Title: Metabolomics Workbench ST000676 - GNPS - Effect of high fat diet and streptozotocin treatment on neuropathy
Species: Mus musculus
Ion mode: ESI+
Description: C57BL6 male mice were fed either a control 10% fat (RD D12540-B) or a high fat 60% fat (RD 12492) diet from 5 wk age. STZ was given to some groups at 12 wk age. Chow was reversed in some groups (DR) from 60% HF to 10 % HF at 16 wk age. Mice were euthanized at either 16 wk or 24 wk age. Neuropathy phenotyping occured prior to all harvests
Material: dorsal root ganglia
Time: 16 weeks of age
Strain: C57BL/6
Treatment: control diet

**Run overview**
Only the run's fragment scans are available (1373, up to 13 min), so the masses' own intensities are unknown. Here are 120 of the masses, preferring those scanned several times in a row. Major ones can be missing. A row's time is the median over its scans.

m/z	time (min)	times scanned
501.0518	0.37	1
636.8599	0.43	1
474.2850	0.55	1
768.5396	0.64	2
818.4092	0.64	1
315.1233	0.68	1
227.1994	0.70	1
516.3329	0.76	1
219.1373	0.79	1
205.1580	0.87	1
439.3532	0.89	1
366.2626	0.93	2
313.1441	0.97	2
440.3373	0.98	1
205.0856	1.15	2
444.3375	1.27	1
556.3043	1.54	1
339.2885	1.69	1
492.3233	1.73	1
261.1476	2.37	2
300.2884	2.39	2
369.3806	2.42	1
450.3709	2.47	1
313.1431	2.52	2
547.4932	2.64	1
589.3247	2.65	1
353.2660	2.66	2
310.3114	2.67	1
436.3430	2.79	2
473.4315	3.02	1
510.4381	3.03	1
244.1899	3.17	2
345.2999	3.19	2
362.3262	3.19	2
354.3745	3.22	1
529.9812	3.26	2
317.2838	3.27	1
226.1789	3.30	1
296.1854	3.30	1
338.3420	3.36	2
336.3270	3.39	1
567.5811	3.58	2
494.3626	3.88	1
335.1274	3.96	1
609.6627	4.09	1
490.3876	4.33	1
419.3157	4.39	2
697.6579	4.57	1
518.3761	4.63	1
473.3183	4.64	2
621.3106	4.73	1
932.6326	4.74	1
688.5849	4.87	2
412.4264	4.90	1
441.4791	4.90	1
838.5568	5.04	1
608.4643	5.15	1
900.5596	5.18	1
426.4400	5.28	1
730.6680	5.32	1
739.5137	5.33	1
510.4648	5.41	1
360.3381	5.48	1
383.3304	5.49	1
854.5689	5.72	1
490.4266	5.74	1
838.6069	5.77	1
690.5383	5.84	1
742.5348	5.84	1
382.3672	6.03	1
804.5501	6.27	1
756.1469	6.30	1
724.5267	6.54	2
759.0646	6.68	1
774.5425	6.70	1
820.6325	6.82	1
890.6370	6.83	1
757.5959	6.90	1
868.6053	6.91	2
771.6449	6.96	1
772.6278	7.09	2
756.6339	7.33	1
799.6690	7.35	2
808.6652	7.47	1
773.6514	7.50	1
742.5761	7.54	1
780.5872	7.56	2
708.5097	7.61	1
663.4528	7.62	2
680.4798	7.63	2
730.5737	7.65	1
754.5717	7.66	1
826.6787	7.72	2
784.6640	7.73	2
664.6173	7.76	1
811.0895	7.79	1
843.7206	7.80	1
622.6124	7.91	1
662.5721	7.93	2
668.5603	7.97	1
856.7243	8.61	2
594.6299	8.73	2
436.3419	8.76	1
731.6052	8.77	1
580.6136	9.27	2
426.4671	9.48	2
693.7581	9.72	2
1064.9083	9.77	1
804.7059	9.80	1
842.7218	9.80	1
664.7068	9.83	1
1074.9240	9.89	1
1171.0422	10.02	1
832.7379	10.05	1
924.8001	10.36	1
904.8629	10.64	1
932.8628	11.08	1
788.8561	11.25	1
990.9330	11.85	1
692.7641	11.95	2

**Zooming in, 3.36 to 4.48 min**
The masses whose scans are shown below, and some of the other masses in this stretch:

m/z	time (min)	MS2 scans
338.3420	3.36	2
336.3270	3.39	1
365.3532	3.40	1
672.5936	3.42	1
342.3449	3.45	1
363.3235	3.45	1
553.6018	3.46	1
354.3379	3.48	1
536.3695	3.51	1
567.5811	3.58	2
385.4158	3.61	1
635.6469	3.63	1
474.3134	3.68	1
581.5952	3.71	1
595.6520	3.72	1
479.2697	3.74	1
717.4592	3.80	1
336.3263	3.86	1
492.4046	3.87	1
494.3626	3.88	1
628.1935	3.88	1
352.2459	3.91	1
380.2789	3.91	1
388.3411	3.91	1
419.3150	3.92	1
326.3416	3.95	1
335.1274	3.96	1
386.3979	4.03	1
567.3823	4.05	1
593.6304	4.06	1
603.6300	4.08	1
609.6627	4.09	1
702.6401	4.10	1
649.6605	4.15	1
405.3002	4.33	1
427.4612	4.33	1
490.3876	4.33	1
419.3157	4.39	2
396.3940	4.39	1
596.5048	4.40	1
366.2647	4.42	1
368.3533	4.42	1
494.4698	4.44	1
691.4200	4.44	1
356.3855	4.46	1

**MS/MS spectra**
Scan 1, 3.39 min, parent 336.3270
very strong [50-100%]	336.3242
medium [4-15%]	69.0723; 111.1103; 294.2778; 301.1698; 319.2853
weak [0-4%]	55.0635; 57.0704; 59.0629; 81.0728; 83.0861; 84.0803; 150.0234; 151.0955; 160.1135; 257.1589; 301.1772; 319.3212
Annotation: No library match. No confident formula. Fragments with one fitting formula: 84.0803 C5H10N+, 83.0861 C6H11+, 57.0704 C4H9+.

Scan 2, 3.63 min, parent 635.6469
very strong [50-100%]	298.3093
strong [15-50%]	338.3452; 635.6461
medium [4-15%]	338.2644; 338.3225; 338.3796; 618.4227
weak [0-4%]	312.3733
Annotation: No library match. Ranked ion formulas (unconfirmed): C41H83N2O2+ 0.14.

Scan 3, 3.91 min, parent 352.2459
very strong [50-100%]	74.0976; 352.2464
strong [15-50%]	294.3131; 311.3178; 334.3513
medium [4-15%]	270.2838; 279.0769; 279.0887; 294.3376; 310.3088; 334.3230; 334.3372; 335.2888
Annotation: Composition C20H34NO4+; not identified further. A better scan would help confirm this.

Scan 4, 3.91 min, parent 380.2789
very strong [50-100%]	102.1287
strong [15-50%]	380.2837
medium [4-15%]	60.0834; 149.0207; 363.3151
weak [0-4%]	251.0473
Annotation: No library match. Ranked ion formulas (unconfirmed): C22H38NO4+ 0.46. Fragments with one fitting formula: 102.1287 C6H16N+.

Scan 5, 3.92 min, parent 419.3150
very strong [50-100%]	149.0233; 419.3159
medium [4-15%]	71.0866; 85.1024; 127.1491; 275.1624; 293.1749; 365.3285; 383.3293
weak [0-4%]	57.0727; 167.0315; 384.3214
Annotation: Likely formula C26H42O4 ([M+H]+, ion C26H43O4+). A better scan would help confirm this. (p = 0.75).
Peak formulas, by exact mass:
- 127.1491: C9H19+
- 149.0233: C8H5O3+
- 293.1749: C17H25O4+
- 419.3159: C26H43O4+ (precursor)

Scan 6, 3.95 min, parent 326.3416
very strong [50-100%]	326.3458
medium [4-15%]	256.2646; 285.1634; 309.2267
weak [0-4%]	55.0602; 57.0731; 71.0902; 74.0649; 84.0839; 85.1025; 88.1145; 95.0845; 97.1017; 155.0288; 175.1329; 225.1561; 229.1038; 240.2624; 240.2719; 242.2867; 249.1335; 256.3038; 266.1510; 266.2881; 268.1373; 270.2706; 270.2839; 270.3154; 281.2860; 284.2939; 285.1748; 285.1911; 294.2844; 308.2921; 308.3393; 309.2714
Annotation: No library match. No confident formula. Precursor loses C3H6 to 284.2939. Fragments with one fitting formula: 97.1017 C7H13+.

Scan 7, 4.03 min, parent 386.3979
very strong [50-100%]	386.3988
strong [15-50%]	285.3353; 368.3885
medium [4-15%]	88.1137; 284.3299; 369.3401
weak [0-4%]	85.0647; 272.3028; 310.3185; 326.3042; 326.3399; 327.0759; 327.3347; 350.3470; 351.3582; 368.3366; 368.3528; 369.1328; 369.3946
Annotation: Likely formula C24H51NO2 ([M+H]+, ion C24H52NO2+). A better scan would help confirm this. (p = 0.72).
Peak formulas, by exact mass:
- 284.3299: C19H42N+
- 368.3885: C24H50NO+ (loss of H2O)
- 386.3988: C24H52NO2+ (precursor)

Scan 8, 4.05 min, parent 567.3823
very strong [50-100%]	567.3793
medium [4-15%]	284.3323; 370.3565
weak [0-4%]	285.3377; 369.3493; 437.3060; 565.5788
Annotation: Ion formula probably C29H56N2NaO5S+. Another ion of the same compound would help confirm this. (p = 0.51).
Peak formulas, by exact mass:
- 284.3323: C19H42N+
- 567.3793: C29H56N2NaO5S+ (precursor)

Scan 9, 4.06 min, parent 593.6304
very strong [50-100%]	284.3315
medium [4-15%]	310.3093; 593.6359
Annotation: Ion formula probably C39H81N2O+. A better scan would help confirm this. (p = 0.71).
Peak formulas, by exact mass:
- 284.3315: C19H42N+
- 310.3093: C20H40NO+
- 593.6359: C39H81N2O+ (precursor)

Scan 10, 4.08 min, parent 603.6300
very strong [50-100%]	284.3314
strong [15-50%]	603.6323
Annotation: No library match. Ranked ion formulas (unconfirmed): C39H79N4+ 0.17.

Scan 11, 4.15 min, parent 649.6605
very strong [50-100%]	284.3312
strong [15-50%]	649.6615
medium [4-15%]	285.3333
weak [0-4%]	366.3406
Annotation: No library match. Ranked ion formulas (unconfirmed): C42H85N2O2+ 0.36.

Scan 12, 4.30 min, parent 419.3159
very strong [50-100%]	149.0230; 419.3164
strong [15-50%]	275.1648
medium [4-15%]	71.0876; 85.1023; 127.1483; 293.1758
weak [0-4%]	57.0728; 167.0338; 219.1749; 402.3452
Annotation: [M+H]+ of C26H42O4; probably Diisononyl phthalate, CC(C)CCCCCCOC(=O)c1ccccc1C(=O)OCCCCCCC(C)C or a near isomer. (p = 0.76). Class: Benzene and substituted derivatives.
Peak formulas, by exact mass:
- 127.1483: C9H19+
- 149.0230: C8H5O3+
- 167.0338: C8H7O4+
- 275.1648: C17H23O3+
- 293.1758: C17H25O4+
- 419.3164: C26H43O4+ (precursor)

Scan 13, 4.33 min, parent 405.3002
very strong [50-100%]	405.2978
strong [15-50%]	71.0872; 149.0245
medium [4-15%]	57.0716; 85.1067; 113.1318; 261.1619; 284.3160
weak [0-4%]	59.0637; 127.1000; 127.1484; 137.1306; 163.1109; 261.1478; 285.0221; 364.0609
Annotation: Composition C25H41O4+; not identified further. A better scan would help confirm this.

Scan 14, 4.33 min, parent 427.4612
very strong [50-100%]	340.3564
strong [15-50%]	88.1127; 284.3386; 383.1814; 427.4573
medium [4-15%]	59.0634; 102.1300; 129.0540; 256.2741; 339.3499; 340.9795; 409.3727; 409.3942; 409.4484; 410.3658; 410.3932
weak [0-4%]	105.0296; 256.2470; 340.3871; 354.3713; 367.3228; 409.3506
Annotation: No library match. Ranked ion formulas (unconfirmed): C27H59N2O+ 0.39. Fragments with one fitting formula: 88.1127 C5H14N+.

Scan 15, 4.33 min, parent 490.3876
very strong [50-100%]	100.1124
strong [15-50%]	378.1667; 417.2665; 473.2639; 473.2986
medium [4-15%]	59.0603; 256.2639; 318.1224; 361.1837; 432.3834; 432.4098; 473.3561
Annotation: Ion formula probably C30H52NO4+. (p = 0.56).
Peak formulas, by exact mass:
- 100.1124: C6H14N+
- 256.2639: C16H34NO+
- 432.3834: C28H50NO2+ (loss of C2H2O2)

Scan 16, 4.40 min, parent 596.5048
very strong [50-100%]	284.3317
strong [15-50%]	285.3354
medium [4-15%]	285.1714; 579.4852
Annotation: Ion formula probably C32H70NO8+. (p = 0.80).
Peak formulas, by exact mass:
- 284.3317: C19H42N+
- 579.4852: C32H67O8+ (loss of NH3)

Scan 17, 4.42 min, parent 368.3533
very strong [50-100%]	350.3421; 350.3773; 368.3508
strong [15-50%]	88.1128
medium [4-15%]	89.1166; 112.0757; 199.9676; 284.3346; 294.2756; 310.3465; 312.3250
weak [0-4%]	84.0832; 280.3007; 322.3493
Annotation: Likely formula C23H45NO2 ([M+H]+, ion C23H46NO2+).

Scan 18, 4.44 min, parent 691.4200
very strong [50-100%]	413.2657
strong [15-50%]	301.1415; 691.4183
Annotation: Likely formula C40H60O8 ([M+Na]+, ion C40H60NaO8+). (p = 0.75).
Peak formulas, by exact mass:
- 301.1415: C16H22NaO4+
- 413.2657: C24H38NaO4+
- 691.4183: C40H60NaO8+ (precursor)

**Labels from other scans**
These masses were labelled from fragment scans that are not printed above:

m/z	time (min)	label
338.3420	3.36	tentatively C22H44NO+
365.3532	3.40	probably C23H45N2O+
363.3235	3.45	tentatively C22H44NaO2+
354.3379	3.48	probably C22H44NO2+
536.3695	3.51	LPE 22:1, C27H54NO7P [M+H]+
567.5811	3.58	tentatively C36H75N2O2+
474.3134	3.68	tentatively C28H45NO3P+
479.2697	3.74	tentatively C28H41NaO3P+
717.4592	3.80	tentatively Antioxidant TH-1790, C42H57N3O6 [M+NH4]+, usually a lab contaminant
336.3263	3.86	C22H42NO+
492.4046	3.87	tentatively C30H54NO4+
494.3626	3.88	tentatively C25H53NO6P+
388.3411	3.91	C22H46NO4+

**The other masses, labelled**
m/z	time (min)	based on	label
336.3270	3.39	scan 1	unassigned
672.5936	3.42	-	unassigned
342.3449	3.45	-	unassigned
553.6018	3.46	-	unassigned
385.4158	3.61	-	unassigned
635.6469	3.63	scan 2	unassigned
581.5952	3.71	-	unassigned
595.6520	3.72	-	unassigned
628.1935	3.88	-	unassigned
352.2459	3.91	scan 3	probably C20H34NO4+
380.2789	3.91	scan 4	unassigned
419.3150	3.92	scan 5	probably C26H42O4 [M+H]+
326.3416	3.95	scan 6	unassigned
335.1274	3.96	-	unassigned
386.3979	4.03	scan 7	probably C24H51NO2 [M+H]+
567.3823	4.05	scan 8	tentatively C29H56N2NaO5S+
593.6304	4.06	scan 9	tentatively C39H81N2O+
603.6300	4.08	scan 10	unassigned
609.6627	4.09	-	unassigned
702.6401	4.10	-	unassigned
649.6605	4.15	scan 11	unassigned
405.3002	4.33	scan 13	probably C25H41O4+
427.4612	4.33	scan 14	unassigned
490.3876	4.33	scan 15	tentatively C30H52NO4+
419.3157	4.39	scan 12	likely Diisononyl phthalate or an isomer, C26H42O4 [M+H]+, usually a lab contaminant
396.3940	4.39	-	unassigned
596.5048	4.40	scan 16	tentatively C32H70NO8+
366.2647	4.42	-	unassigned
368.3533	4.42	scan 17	probably C23H45NO2 [M+H]+
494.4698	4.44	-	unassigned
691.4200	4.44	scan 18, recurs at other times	probably C40H60O8 [M+Na]+ (perhaps background, or a peak's tail)
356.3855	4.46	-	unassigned